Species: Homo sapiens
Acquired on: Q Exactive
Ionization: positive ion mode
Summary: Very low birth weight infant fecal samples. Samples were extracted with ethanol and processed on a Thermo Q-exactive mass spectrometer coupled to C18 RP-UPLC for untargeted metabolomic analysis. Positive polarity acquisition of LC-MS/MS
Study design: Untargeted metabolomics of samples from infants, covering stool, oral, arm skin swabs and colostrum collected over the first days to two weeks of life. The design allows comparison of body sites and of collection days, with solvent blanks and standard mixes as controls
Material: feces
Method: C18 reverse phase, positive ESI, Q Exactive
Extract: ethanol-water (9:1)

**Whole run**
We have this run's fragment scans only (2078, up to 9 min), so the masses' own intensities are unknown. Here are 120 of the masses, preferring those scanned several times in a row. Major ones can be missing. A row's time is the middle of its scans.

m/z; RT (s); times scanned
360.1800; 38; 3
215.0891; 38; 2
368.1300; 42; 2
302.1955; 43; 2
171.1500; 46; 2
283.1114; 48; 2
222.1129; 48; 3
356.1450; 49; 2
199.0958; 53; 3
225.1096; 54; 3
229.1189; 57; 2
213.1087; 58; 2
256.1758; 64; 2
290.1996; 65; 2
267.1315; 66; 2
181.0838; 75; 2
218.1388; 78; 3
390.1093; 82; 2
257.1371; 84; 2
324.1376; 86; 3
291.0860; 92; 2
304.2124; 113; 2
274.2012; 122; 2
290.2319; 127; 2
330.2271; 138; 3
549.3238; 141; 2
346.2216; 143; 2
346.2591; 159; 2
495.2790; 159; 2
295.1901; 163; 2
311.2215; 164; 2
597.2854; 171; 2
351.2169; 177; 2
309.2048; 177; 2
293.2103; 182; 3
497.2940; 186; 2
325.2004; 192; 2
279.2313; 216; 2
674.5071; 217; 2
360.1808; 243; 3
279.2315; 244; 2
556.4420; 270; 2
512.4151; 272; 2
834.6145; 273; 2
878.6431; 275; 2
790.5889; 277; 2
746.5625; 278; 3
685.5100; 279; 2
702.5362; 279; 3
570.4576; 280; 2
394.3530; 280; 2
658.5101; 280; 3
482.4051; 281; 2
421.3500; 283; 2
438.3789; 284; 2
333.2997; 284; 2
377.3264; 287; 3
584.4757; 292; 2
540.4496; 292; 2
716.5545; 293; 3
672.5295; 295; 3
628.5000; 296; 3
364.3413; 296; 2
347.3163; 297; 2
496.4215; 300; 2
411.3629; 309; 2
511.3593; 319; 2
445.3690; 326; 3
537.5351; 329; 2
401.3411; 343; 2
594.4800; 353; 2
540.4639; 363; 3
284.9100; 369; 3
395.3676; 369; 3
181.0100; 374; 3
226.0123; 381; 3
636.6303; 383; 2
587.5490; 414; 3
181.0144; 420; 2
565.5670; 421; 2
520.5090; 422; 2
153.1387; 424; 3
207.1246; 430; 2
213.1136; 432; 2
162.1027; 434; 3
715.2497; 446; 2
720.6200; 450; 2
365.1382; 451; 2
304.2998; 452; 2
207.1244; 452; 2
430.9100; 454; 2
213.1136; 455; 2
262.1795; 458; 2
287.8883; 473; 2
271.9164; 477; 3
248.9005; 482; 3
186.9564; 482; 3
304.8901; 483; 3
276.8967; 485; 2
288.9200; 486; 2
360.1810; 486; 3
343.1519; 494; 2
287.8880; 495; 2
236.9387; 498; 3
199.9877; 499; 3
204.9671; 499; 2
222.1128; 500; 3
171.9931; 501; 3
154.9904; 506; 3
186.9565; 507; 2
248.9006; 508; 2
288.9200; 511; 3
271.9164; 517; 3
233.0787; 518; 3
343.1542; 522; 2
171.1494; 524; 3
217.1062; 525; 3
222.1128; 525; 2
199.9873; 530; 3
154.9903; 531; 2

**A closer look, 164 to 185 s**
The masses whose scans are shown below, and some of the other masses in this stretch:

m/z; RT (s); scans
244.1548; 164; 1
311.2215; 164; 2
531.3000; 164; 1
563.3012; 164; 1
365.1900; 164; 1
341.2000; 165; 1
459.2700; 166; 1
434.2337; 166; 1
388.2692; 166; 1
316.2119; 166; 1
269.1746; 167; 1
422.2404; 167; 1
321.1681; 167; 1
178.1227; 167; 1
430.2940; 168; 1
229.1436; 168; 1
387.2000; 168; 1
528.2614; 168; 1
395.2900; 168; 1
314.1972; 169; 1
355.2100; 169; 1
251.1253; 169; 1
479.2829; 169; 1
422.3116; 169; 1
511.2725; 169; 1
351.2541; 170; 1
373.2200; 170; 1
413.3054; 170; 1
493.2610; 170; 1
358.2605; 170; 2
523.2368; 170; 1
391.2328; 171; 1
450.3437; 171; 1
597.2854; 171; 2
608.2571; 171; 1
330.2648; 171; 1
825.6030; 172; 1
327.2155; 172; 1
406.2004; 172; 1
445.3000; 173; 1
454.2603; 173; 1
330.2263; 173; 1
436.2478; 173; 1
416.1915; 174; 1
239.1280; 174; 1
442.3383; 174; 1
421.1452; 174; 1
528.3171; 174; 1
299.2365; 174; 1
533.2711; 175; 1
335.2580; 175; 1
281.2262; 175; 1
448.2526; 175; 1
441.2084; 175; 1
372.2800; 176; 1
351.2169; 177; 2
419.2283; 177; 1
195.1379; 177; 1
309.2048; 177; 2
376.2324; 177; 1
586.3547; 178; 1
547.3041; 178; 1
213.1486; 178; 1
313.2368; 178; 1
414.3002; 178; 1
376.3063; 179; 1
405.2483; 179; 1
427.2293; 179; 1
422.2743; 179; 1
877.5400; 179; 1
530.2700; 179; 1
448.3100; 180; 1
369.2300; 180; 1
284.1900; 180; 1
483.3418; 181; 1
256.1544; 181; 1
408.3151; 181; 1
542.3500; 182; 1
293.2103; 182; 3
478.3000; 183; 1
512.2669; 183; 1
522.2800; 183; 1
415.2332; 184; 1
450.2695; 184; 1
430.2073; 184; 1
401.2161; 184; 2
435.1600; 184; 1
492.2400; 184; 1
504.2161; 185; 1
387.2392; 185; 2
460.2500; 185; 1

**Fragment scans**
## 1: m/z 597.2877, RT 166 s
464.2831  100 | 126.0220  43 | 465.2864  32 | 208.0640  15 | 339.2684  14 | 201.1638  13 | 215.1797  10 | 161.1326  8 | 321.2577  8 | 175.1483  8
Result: Taurochenodeoxycholic acid 3-sulfate, CC(CCC(=O)NCCS(=O)(=O)O)C1CCC2C3C(O)CC4CC(OS(=O)(=O)O)CCC4(C)C3CCC12C or a close isomer (C26H45NO9S2, [M+NH4]+). Confidence 0.91. Likely class: Steroids and steroid derivatives.
Possible structures for C26H45NO9S2 [M+NH4]+ (probability):
Taurochenodeoxycholic acid 3-sulfate, CC(CCC(=O)NCCS(=O)(=O)O)C1CCC2C3C(O)CC4CC(OS(=O)(=O)O)CCC4(C)C3CCC12C: 0.38
Taurochenodeoxycholic acid 7-sulfate, CC(CCC(=O)NCCS(=O)(=O)O)C1CCC2C3C(OS(=O)(=O)O)CC4CC(O)CCC4(C)C3CCC12C: 0.12
taurodeoxycholic acid 3-sulfate, CC(CCC(=O)NCCS(=O)(=O)O)C1CCC2C3CCC4CC(OS(=O)(=O)O)CCC4(C)C3CC(O)C12C: 0.09
other: 0.41
Peak formulas, by exact mass:
m/z 126.0220 C2H8NO3S+
m/z 161.1326 C12H17+
m/z 175.1483 C13H19+
m/z 201.1638 C15H21+
m/z 208.0640 C7H14NO4S+
m/z 215.1797 C16H23+
m/z 339.2684 C24H35O+
m/z 464.2831 C22H42NO9+

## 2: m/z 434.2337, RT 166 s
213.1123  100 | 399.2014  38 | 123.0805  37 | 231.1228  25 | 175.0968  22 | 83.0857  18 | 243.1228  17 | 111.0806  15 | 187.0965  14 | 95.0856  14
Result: Ion formula probably C24H36NO4S+. A better scan would help confirm this. Confidence 0.57.
Peak formulas, by exact mass:
m/z 83.0857 C6H11+
m/z 95.0856 C7H11+
m/z 111.0806 C7H11O+
m/z 123.0805 C8H11O+
m/z 175.0968 C8H15O4+
m/z 187.0965 C9H15O4+
m/z 213.1123 C11H17O4+
m/z 399.2014 C24H31O3S+ (loss of H2O + NH3)

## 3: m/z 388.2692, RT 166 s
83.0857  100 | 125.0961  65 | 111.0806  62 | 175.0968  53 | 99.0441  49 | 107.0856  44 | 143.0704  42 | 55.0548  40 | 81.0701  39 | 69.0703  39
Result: Ion formula probably C20H38NO6+. Another ion of the same compound would help confirm this. Confidence 0.76.
Peak formulas, by exact mass:
m/z 55.0548 C4H7+
m/z 69.0703 C5H9+
m/z 81.0701 C6H9+
m/z 83.0857 C6H11+
m/z 99.0441 C5H7O2+
m/z 107.0856 C8H11+
m/z 111.0806 C7H11O+
m/z 125.0961 C8H13O+
m/z 143.0704 C7H11O3+
m/z 175.0968 C8H15O4+

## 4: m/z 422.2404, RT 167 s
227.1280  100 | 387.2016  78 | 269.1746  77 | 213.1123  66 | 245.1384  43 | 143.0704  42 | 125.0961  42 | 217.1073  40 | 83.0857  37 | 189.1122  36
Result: Ion formula probably C19H36NO9+.
Peak formulas, by exact mass:
m/z 83.0857 C6H11+
m/z 125.0961 C8H13O+
m/z 143.0704 C7H11O3+
m/z 189.1122 C9H17O4+
m/z 213.1123 C11H17O4+
m/z 217.1073 C10H17O5+
m/z 227.1280 C12H19O4+
m/z 245.1384 C12H21O5+
m/z 269.1746 C15H25O4+
m/z 387.2016 C19H31O8+ (loss of H2O + NH3)

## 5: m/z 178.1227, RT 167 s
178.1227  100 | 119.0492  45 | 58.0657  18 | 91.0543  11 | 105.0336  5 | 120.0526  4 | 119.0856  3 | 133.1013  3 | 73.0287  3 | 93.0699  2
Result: Ion formula C11H16NO+; adduct and structure open. Confidence 1.00.
Possible structures for C11H16NO [M]+ (probability):
(2-formylphenyl)methyl-trimethylazanium, C[N+](C)(C)Cc1ccccc1C=O: 0.16
trimethyl(phenacyl)azanium, C[N+](C)(C)CC(=O)c1ccccc1: 0.09
(3-formylphenyl)methyl-trimethylazanium, C[N+](C)(C)Cc1cccc(C=O)c1: 0.06
other: 0.69
Peak formulas, by exact mass:
m/z 58.0657 C3H8N+
m/z 91.0543 C7H7+ (loss of C4H9NO)
m/z 93.0699 C7H9+ (loss of C4H7NO)
m/z 105.0336 C7H5O+ (loss of C4H11N)
m/z 119.0492 C8H7O+ (loss of C3H9N)
m/z 119.0856 C9H11+ (loss of C2H5NO)
m/z 133.1013 C10H13+ (loss of CH3NO)
m/z 178.1227 precursor

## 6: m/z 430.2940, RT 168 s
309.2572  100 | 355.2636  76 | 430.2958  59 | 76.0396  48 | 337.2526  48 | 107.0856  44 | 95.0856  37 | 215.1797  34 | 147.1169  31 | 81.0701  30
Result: Ion formula probably C26H40NO4+. Another ion of the same compound would help confirm this. Confidence 0.69.
Peak formulas, by exact mass:
m/z 76.0396 C2H6NO2+
m/z 81.0701 C6H9+
m/z 95.0856 C7H11+
m/z 107.0856 C8H11+
m/z 147.1169 C11H15+
m/z 215.1797 C16H23+
m/z 309.2572 C23H33+
m/z 337.2526 C24H33O+ (loss of C2H7NO3)
m/z 355.2636 C24H35O2+ (loss of C2H5NO2)
m/z 430.2958 precursor

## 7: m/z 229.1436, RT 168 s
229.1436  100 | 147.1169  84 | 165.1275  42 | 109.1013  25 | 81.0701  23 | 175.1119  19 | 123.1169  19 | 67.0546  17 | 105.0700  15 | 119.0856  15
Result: Level 3: C12H20O4 | [M+H]+ | FA 12:2;O2 or isomer. Belongs to fatty acid.
Peak formulas, by exact mass:
m/z 67.0546 C5H7+
m/z 81.0701 C6H9+
m/z 105.0700 C8H9+
m/z 109.1013 C8H13+
m/z 119.0856 C9H11+
m/z 123.1169 C9H15+
m/z 147.1169 C11H15+
m/z 165.1275 C11H17O+ (loss of CH2O2 + H2O)
m/z 175.1119 C12H15O+ (loss of 3 H2O)
m/z 229.1436 precursor

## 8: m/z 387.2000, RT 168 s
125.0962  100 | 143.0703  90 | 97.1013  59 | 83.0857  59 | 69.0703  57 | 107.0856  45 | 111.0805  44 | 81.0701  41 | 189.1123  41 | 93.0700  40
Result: Ion formula probably C19H31O8+. A better scan would help confirm this. Confidence 0.74.
Peak formulas, by exact mass:
m/z 69.0703 C5H9+
m/z 81.0701 C6H9+
m/z 83.0857 C6H11+
m/z 93.0700 C7H9+
m/z 97.1013 C7H13+
m/z 107.0856 C8H11+
m/z 111.0805 C7H11O+
m/z 125.0962 C8H13O+
m/z 143.0703 C7H11O3+
m/z 189.1123 C9H17O4+

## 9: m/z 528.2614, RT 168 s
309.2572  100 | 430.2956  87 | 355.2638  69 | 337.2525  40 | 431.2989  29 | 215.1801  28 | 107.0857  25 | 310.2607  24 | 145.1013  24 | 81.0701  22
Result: Ion C26H42NO8S+, likely [M+H]+ of C26H41NO8S; structure open. Confidence 0.83. Likely class: Steroids and steroid derivatives.
Possible structures for C26H41NO8S [M+H]+ (probability):
CC(CCC(=O)NCC(=O)O)C1CCC2C3CCC4CC(OS(=O)(=O)O)CCC4(C)C3CC(=O)C12C (in silico): 0.12
other: 0.88
Peak formulas, by exact mass:
m/z 81.0701 C6H9+
m/z 107.0857 C8H11+
m/z 145.1013 C11H13+
m/z 215.1801 C16H23+
m/z 309.2572 C23H33+
m/z 337.2525 C24H33O+
m/z 355.2638 C24H35O2+
m/z 430.2956 C26H40NO4+ (loss of H2O4S)

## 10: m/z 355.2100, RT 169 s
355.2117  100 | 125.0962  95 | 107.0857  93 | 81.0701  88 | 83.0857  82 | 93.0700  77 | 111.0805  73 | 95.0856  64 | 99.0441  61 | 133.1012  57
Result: Ion formula probably C19H31O6+. A better scan would help confirm this. Confidence 0.78.
Peak formulas, by exact mass:
m/z 81.0701 C6H9+
m/z 83.0857 C6H11+
m/z 93.0700 C7H9+
m/z 95.0856 C7H11+
m/z 99.0441 C5H7O2+
m/z 107.0857 C8H11+
m/z 111.0805 C7H11O+
m/z 125.0962 C8H13O+
m/z 133.1012 C10H13+
m/z 355.2117 precursor

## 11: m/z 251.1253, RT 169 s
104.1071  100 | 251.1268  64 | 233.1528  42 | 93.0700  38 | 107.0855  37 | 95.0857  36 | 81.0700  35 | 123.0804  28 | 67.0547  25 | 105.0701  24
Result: Comes out with scan 7, and together they fit one molecule, C12H20O4, as [M+H]+ there and [M+Na]+ here. That would make the ion C12H20NaO4+.
Peak formulas, by exact mass:
m/z 67.0547 C5H7+
m/z 81.0700 C6H9+
m/z 93.0700 C7H9+
m/z 95.0857 C7H11+
m/z 105.0701 C8H9+
m/z 107.0855 C8H11+
m/z 123.0804 C8H11O+
m/z 251.1268 precursor

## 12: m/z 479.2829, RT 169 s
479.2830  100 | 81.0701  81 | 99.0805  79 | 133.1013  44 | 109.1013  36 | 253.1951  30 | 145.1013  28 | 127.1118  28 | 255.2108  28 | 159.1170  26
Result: Ion formula probably C27H43O5S+. Confidence 0.56.
Peak formulas, by exact mass:
m/z 81.0701 C6H9+
m/z 99.0805 C6H11O+
m/z 109.1013 C8H13+
m/z 127.1118 C8H15O+
m/z 133.1013 C10H13+
m/z 145.1013 C11H13+
m/z 159.1170 C12H15+
m/z 253.1951 C19H25+
m/z 255.2108 C19H27+
m/z 479.2830 precursor

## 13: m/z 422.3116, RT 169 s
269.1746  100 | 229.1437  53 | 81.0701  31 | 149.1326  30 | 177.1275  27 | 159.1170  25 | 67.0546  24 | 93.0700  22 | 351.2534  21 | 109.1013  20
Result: Ion formula probably C21H44NO7+. Confidence 0.90.
Peak formulas, by exact mass:
m/z 67.0546 C5H7+
m/z 81.0701 C6H9+
m/z 93.0700 C7H9+
m/z 109.1013 C8H13+
m/z 149.1326 C11H17+
m/z 159.1170 C12H15+
m/z 177.1275 C12H17O+
m/z 229.1437 C12H21O4+
m/z 351.2534 C21H35O4+

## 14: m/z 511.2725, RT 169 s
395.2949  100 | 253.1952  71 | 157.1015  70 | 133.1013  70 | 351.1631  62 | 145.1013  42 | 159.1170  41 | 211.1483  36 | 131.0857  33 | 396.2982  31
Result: Ion C27H43O7S+, likely [M+H]+ of C27H42O7S; structure open. Confidence 0.75. Likely class: Steroids and steroid derivatives.
Peak formulas, by exact mass:
m/z 131.0857 C10H11+
m/z 133.1013 C10H13+
m/z 145.1013 C11H13+
m/z 157.1015 C12H13+
m/z 159.1170 C12H15+
m/z 211.1483 C16H19+
m/z 253.1952 C19H25+
m/z 351.1631 C19H27O4S+

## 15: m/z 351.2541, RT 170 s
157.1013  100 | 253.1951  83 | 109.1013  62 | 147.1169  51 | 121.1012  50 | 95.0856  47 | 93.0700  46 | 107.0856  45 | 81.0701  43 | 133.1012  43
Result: Ion C21H35O4+, likely [M+H]+ of C21H34O4; structure open. Confidence 0.88.
Peak formulas, by exact mass:
m/z 81.0701 C6H9+
m/z 93.0700 C7H9+
m/z 95.0856 C7H11+
m/z 107.0856 C8H11+
m/z 109.1013 C8H13+
m/z 121.1012 C9H13+
m/z 133.1012 C10H13+
m/z 147.1169 C11H15+
m/z 157.1013 C12H13+
m/z 253.1951 C19H25+

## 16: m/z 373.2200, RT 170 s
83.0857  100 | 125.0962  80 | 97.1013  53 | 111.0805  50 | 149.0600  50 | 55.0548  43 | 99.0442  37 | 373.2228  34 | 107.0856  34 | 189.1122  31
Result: Ion formula probably C19H33O7+. Confidence 0.88.
Peak formulas, by exact mass:
m/z 55.0548 C4H7+
m/z 83.0857 C6H11+
m/z 97.1013 C7H13+
m/z 99.0442 C5H7O2+
m/z 107.0856 C8H11+
m/z 111.0805 C7H11O+
m/z 125.0962 C8H13O+
m/z 149.0600 C9H9O2+
m/z 189.1122 C9H17O4+
m/z 373.2228 precursor

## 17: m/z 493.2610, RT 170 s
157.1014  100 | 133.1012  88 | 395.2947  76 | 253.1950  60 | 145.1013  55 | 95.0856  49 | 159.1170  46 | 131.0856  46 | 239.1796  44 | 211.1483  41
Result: Comes out with scan 14, and the two masses fit one molecule, C27H42O7S, as [M+H]+ there and [M+H-H2O]+ here. Without that clue: By mass alone: 159.1170 C12H15+, 157.1014 C12H13+, 145.1013 C11H13+, 133.1012 C10H13+, 131.0856 C10H11+, 95.0856 C7H11+. Ranked ion formulas (unconfirmed): C27H41O6S+ 0.44.

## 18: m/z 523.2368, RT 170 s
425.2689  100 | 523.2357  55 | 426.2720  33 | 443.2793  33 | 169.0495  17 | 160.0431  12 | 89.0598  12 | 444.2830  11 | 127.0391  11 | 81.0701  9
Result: Losses from the precursor: SO3 to 443.2793. By mass alone: 89.0598 C4H9O2+, 81.0701 C6H9+.

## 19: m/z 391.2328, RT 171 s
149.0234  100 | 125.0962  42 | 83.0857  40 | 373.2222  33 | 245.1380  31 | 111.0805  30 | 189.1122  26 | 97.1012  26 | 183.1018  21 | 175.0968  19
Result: Ion formula probably C19H35O8+.
Peak formulas, by exact mass:
m/z 83.0857 C6H11+
m/z 97.1012 C7H13+
m/z 111.0805 C7H11O+
m/z 125.0962 C8H13O+
m/z 149.0234 C8H5O3+
m/z 175.0968 C8H15O4+
m/z 183.1018 C10H15O3+
m/z 189.1122 C9H17O4+
m/z 245.1380 C12H21O5+
m/z 373.2222 C19H33O7+ (loss of H2O)

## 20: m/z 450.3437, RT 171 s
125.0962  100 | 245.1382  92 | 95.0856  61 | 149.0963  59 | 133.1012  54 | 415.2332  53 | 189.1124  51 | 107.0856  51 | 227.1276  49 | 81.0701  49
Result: By mass alone: 133.1012 C10H13+, 107.0856 C8H11+, 95.0856 C7H11+, 81.0701 C6H9+. Ranked ion formulas (unconfirmed): C23H48NO7+ 0.40.

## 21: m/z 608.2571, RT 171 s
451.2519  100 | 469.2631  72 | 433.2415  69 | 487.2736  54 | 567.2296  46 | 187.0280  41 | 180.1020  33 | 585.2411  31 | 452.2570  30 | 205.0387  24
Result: Unknown.

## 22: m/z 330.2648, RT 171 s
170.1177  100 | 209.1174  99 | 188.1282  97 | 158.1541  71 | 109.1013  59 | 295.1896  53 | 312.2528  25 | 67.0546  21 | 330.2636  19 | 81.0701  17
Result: Ion C18H36NO4+, likely [M+H]+ of C18H35NO4; structure open. Confidence 0.75.
Peak formulas, by exact mass:
m/z 67.0546 C5H7+
m/z 81.0701 C6H9+
m/z 109.1013 C8H13+
m/z 158.1541 C9H20NO+
m/z 170.1177 C9H16NO2+
m/z 188.1282 C9H18NO3+
m/z 312.2528 C18H34NO3+ (loss of H2O)
m/z 330.2636 precursor

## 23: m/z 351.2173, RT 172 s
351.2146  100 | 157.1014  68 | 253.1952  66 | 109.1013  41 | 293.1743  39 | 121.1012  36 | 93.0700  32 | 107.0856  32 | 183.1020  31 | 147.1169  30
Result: Ion formula C20H31O5+; adduct and structure open. Confidence 1.00.
Peak formulas, by exact mass:
m/z 93.0700 C7H9+
m/z 107.0856 C8H11+
m/z 109.1013 C8H13+
m/z 121.1012 C9H13+
m/z 147.1169 C11H15+
m/z 157.1014 C12H13+
m/z 183.1020 C10H15O3+
m/z 253.1952 C19H25+
m/z 293.1743 C17H25O4+ (loss of C3H6O)
m/z 351.2146 precursor

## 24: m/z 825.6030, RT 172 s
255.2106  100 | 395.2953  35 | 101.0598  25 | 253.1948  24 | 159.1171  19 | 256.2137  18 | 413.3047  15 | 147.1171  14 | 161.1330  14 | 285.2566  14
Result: Ion formula probably C54H81O6+. Confidence 0.63.
Peak formulas, by exact mass:
m/z 101.0598 C5H9O2+
m/z 147.1171 C11H15+
m/z 159.1171 C12H15+
m/z 161.1330 C12H17+
m/z 253.1948 C19H25+
m/z 255.2106 C19H27+
m/z 285.2566 C21H33+
m/z 395.2953 C27H39O2+
m/z 413.3047 C27H41O3+

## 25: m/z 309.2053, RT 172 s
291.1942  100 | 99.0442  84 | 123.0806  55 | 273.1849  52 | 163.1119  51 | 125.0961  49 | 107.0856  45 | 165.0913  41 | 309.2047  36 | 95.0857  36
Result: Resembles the [M+H-H2O]+ spectrum of FA 18:3;O2 (m/z 293.2111); the precursor differs by +O. Ion formula C18H29O4+. The scaffold is a hypothesis.
Peak formulas, by exact mass:
m/z 95.0857 C7H11+
m/z 99.0442 C5H7O2+
m/z 107.0856 C8H11+
m/z 123.0806 C8H11O+
m/z 125.0961 C8H13O+
m/z 163.1119 C11H15O+
m/z 165.0913 C10H13O2+
m/z 291.1942 C18H27O3+ (loss of H2O)
m/z 309.2047 precursor

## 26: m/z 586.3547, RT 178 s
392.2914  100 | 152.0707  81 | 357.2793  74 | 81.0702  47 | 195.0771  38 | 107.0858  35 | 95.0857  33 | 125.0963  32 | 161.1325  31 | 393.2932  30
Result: By mass alone: 161.1325 C12H17+, 107.0858 C8H11+, 95.0857 C7H11+, 81.0702 C6H9+. Ranked ion formulas (unconfirmed): C34H52NO5S+ 0.13.

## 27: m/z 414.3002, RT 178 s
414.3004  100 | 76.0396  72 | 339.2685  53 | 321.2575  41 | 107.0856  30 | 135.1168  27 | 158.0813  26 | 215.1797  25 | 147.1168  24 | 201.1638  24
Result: Ion formula C26H40NO3+; adduct and structure open. Confidence 1.00. Likely class: Steroids and steroid derivatives.
Peak formulas, by exact mass:
m/z 76.0396 C2H6NO2+
m/z 107.0856 C8H11+
m/z 135.1168 C10H15+
m/z 147.1168 C11H15+
m/z 158.0813 C7H12NO3+
m/z 201.1638 C15H21+
m/z 215.1797 C16H23+
m/z 321.2575 C24H33+ (loss of C2H7NO3)
m/z 339.2685 C24H35O+ (loss of C2H5NO2)
m/z 414.3004 precursor

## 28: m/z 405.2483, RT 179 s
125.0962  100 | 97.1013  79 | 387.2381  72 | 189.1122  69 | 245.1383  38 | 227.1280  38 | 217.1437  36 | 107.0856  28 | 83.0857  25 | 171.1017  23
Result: Ion formula probably C20H37O8+.
Peak formulas, by exact mass:
m/z 83.0857 C6H11+
m/z 97.1013 C7H13+
m/z 107.0856 C8H11+
m/z 125.0962 C8H13O+
m/z 171.1017 C9H15O3+
m/z 189.1122 C9H17O4+
m/z 217.1437 C11H21O4+
m/z 227.1280 C12H19O4+
m/z 245.1383 C12H21O5+
m/z 387.2381 C20H35O7+ (loss of H2O)

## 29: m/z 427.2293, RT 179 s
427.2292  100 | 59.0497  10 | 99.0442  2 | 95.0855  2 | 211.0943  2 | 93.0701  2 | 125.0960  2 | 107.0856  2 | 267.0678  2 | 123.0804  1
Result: Ion C20H36NaO8+, likely [M+Na]+ of C20H36O8; structure open. Confidence 0.85.
Peak formulas, by exact mass:
m/z 59.0497 C3H7O+
m/z 93.0701 C7H9+
m/z 95.0855 C7H11+
m/z 99.0442 C5H7O2+
m/z 107.0856 C8H11+
m/z 123.0804 C8H11O+
m/z 125.0960 C8H13O+
m/z 211.0943 C9H16NaO4+
m/z 427.2292 precursor

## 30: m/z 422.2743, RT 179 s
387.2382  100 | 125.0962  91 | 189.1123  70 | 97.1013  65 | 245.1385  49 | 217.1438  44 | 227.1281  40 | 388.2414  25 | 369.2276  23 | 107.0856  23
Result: Appears at about the same time as scan 29, and together they fit one molecule, C20H36O8, as [M+Na]+ there and [M+NH4]+ here. That would make the ion C20H40NO8+.
Peak formulas, by exact mass:
m/z 97.1013 C7H13+
m/z 107.0856 C8H11+
m/z 125.0962 C8H13O+
m/z 189.1123 C9H17O4+
m/z 217.1438 C11H21O4+
m/z 227.1281 C12H19O4+
m/z 245.1385 C12H21O5+
m/z 369.2276 C20H33O6+ (loss of 2 H2O + NH3)
m/z 387.2382 C20H35O7+ (loss of H2O + NH3)

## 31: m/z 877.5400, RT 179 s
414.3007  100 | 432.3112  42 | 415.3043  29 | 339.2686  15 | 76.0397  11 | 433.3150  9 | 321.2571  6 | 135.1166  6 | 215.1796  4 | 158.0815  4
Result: By mass alone: 135.1166 C10H15+, 76.0397 C2H6NO2+.

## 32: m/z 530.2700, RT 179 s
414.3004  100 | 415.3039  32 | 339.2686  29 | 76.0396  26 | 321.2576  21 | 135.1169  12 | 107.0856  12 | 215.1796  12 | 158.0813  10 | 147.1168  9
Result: By mass alone: 147.1168 C11H15+, 135.1169 C10H15+, 107.0856 C8H11+, 76.0396 C2H6NO2+. Ranked ion formulas (unconfirmed): C26H45NO6PS+ 0.10.

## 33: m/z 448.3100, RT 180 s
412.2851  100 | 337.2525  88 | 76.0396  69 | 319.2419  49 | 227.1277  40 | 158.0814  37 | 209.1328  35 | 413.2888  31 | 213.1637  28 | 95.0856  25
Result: By mass alone: 95.0856 C7H11+, 76.0396 C2H6NO2+.

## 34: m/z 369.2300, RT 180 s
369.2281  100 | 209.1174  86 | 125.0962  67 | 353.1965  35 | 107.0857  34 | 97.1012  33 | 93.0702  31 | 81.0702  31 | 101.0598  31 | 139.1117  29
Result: By mass alone: 107.0857 C8H11+, 97.1012 C7H13+, 93.0702 C7H9+, 81.0702 C6H9+.

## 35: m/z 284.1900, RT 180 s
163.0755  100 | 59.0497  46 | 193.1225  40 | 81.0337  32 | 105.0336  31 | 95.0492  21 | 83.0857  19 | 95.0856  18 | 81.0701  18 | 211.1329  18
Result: By mass alone: 95.0856 C7H11+, 83.0857 C6H11+, 81.0701 C6H9+, 81.0337 C5H5O+, 59.0497 C3H7O+.

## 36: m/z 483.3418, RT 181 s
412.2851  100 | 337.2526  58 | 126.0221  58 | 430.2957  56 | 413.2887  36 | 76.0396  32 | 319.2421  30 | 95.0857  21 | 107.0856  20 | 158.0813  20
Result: glycocholic acid, CC(CCC(=O)NCC(=O)O)C1CCC2C3C(O)CC4CC(O)CCC4(C)C3CC(O)C12C or a close isomer (C26H43NO6, [M+NH4]+). Confidence 0.93. Likely class: Steroids and steroid derivatives.
Possible structures for C26H43NO6 [M+NH4]+ (probability):
glycocholic acid, CC(CCC(=O)NCC(=O)O)C1CCC2C3C(O)CC4CC(O)CCC4(C)C3CC(O)C12C: 0.17
CC(CCC(=O)NCC(=O)O)C1CCC2C3(O)CCC4CC(O)CCC4(C)C3CC(O)C12C: 0.09
glycohyocholic acid, CC(CCC(=O)NCC(=O)O)C1CCC2C3C(O)C(O)C4CC(O)CCC4(C)C3CCC12C: 0.09
CC(CCC(=O)NCC(=O)O)C1CCC2C3CC(O)C4CC(O)CCC4(C)C3CC(O)C12C: 0.05
other: 0.60
Peak formulas, by exact mass:
m/z 76.0396 C2H6NO2+
m/z 95.0857 C7H11+
m/z 107.0856 C8H11+
m/z 158.0813 C7H12NO3+
m/z 319.2421 C24H31+
m/z 337.2526 C24H33O+
m/z 412.2851 C26H38NO3+
m/z 430.2957 C26H40NO4+ (loss of 2 H2O + NH3)

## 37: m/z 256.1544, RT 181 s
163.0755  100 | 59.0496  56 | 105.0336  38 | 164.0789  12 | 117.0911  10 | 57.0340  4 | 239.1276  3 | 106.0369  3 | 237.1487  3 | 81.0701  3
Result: Ion C13H22NO4+, likely [M+NH4]+ of C13H18O4; structure open. Confidence 0.98. Likely class: Benzene and substituted derivatives.
Possible structures for C13H18O4 [M+NH4]+ (probability):
1-(2-hydroxypropoxy)propan-2-yl benzoate, CC(O)COCC(C)OC(=O)c1ccccc1: 0.13
1-(1-hydroxypropan-2-yloxy)propan-2-yl benzoate, CC(CO)OCC(C)OC(=O)c1ccccc1: 0.10
2-(2-hydroxypropoxy)propyl benzoate, CC(O)COC(C)COC(=O)c1ccccc1: 0.04
2-(1-hydroxypropan-2-yloxy)propyl benzoate, CC(CO)OC(C)COC(=O)c1ccccc1: 0.03
other: 0.70
Peak formulas, by exact mass:
m/z 59.0496 C3H7O+
m/z 105.0336 C7H5O+
m/z 117.0911 C6H13O2+
m/z 163.0755 C10H11O2+

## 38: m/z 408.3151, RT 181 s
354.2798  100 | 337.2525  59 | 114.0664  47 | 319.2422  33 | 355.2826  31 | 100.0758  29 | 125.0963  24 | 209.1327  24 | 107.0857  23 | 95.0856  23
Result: By mass alone: 107.0857 C8H11+, 95.0856 C7H11+.

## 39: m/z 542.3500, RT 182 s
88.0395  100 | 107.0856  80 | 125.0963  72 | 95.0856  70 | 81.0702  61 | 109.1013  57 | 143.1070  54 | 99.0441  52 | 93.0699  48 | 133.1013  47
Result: Ion C29H52NO6S+, likely [M+H]+ of C29H51NO6S; structure open. Confidence 0.86. Likely class: Steroids and steroid derivatives. A better scan would help confirm this.
Peak formulas, by exact mass:
m/z 81.0702 C6H9+
m/z 88.0395 C3H6NO2+
m/z 93.0699 C7H9+
m/z 95.0856 C7H11+
m/z 99.0441 C5H7O2+
m/z 107.0856 C8H11+
m/z 109.1013 C8H13+
m/z 125.0963 C8H13O+
m/z 133.1013 C10H13+
m/z 143.1070 C8H15O2+

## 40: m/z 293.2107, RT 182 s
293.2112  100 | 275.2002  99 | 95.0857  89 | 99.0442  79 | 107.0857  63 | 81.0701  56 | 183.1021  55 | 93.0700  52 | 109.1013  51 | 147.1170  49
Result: Ion formula C18H29O3+; adduct and structure open. Confidence 1.00. Likely class: Fatty Acyls.
Peak formulas, by exact mass:
m/z 81.0701 C6H9+
m/z 93.0700 C7H9+
m/z 95.0857 C7H11+
m/z 99.0442 C5H7O2+
m/z 107.0857 C8H11+
m/z 109.1013 C8H13+
m/z 147.1170 C11H15+
m/z 183.1021 C10H15O3+
m/z 275.2002 C18H27O2+ (loss of H2O)
m/z 293.2112 precursor

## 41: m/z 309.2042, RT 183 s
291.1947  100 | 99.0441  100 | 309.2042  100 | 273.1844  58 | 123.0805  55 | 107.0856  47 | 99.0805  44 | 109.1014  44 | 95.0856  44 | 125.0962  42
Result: Ion formula C18H29O4+; adduct and structure open. Confidence 1.00.
Peak formulas, by exact mass:
m/z 95.0856 C7H11+
m/z 99.0441 C5H7O2+
m/z 99.0805 C6H11O+
m/z 107.0856 C8H11+
m/z 109.1014 C8H13+
m/z 123.0805 C8H11O+
m/z 125.0962 C8H13O+
m/z 273.1844 C18H25O2+ (loss of 2 H2O)
m/z 291.1947 C18H27O3+ (loss of H2O)
m/z 309.2042 precursor

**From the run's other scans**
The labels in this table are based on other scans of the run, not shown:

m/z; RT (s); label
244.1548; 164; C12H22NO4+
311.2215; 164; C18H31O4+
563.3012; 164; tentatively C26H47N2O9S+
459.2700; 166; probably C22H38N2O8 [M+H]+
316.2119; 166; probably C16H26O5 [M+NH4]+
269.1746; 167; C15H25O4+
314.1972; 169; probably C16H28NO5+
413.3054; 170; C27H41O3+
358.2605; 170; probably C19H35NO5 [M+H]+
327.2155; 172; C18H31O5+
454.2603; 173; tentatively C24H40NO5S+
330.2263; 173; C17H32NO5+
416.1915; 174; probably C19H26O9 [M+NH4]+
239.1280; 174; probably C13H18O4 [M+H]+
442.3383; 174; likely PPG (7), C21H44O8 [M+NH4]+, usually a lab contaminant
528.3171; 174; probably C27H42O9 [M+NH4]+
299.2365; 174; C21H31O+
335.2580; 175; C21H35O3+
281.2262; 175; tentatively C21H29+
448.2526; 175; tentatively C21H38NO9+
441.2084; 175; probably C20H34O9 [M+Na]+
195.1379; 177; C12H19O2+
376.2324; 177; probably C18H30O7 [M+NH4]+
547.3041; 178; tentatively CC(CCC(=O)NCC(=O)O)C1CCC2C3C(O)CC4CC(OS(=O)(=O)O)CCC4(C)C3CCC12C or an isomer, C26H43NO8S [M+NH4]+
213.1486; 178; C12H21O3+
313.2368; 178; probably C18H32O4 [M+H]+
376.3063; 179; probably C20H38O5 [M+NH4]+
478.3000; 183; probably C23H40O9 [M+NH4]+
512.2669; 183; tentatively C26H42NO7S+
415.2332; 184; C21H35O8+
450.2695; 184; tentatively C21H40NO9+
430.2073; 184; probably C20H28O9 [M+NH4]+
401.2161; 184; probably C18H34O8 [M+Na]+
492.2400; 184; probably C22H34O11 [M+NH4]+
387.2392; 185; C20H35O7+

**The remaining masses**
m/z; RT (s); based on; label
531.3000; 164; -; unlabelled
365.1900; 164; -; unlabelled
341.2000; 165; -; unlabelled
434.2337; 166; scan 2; tentatively C24H36NO4S+
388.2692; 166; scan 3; tentatively C20H38NO6+
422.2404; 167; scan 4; tentatively C19H36NO9+
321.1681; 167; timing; probably [M+Na]+ of the molecule that gives 316.2119 (C16H26O5)
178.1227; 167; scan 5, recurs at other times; C11H16NO+ (perhaps background, or a peak's tail)
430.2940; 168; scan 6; tentatively C26H40NO4+
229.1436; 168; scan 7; tentatively FA 12:2;O2 or an isomer, C12H20O4 [M+H]+
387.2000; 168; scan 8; tentatively C19H31O8+
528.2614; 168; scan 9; probably C26H41NO8S [M+H]+
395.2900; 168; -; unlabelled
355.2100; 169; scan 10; tentatively C19H31O6+
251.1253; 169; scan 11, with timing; probably [M+Na]+ of the molecule that gives 229.1436 (tentatively FA 12:2;O2 or an isomer)
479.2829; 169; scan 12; tentatively C27H43O5S+
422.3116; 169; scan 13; tentatively C21H44NO7+
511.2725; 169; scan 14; probably C27H42O7S [M+H]+
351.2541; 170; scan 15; probably C21H34O4 [M+H]+
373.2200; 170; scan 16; tentatively C19H33O7+
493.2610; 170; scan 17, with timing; probably [M+H-H2O]+ of the molecule that gives 511.2725 (C27H42O7S)
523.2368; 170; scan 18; unlabelled
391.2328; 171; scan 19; tentatively C19H35O8+
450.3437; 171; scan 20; unlabelled
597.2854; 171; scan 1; Taurochenodeoxycholic acid 3-sulfate or an isomer, C26H45NO9S2 [M+NH4]+
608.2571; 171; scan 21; unlabelled
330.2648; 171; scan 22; probably C18H35NO4 [M+H]+
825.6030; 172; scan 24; tentatively C54H81O6+
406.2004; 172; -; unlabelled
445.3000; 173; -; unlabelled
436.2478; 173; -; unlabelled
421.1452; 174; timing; probably [M+Na]+ of the molecule that gives 416.1915 (C19H26O9)
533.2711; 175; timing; probably [M+Na]+ of the molecule that gives 528.3171 (C27H42O9)
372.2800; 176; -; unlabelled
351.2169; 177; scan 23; C20H31O5+
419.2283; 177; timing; probably [M+H]+ of the molecule that gives 441.2084 (C20H34O9)
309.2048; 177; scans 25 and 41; C18H29O4+
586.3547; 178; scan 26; unlabelled
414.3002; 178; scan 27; C26H40NO3+
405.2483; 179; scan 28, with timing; probably [M+H]+ of the molecule that gives 427.2293 (C20H36O8)
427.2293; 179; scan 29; probably C20H36O8 [M+Na]+
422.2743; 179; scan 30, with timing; probably [M+NH4]+ of the molecule that gives 427.2293 (C20H36O8)
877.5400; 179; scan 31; unlabelled
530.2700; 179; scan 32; unlabelled
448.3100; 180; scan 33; unlabelled
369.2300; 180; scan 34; unlabelled
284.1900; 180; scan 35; unlabelled
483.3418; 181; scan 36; glycocholic acid or an isomer, C26H43NO6 [M+NH4]+
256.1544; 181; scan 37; probably C13H18O4 [M+NH4]+
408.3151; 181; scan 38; unlabelled
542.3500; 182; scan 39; probably C29H51NO6S [M+H]+
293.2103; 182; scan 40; C18H29O3+
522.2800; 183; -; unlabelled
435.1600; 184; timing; probably [M+Na]+ of the molecule that gives 430.2073 (C20H28O9)
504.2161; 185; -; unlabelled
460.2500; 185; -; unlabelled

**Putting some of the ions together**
- At 166 s, 2 masses probably come from one molecule, C16H26O5: 316.2119 [M+NH4]+ and 321.1681 [M+Na]+.
- At 168 s, 2 masses probably come from one molecule, tentatively FA 12:2;O2 or an isomer (C12H20O4): 229.1436 [M+H]+ and 251.1253 [M+Na]+.
- At 169 s, 2 masses probably come from one molecule, C27H42O7S: 511.2725 [M+H]+ and 493.2610 [M+H-H2O]+.
- At 174 s, 2 masses probably come from one molecule, C19H26O9: 416.1915 [M+NH4]+ and 421.1452 [M+Na]+.
- At 174 s, 2 masses probably come from one molecule, C27H42O9: 528.3171 [M+NH4]+ and 533.2711 [M+Na]+.
- At 175 s, 2 masses probably come from one molecule, C20H34O9: 441.2084 [M+Na]+ and 419.2283 [M+H]+.
- At 179 s, 3 masses probably come from one molecule, C20H36O8: 427.2293 [M+Na]+, 405.2483 [M+H]+ and 422.2743 [M+NH4]+.
- At 184 s, 2 masses probably come from one molecule, C20H28O9: 430.2073 [M+NH4]+ and 435.1600 [M+Na]+.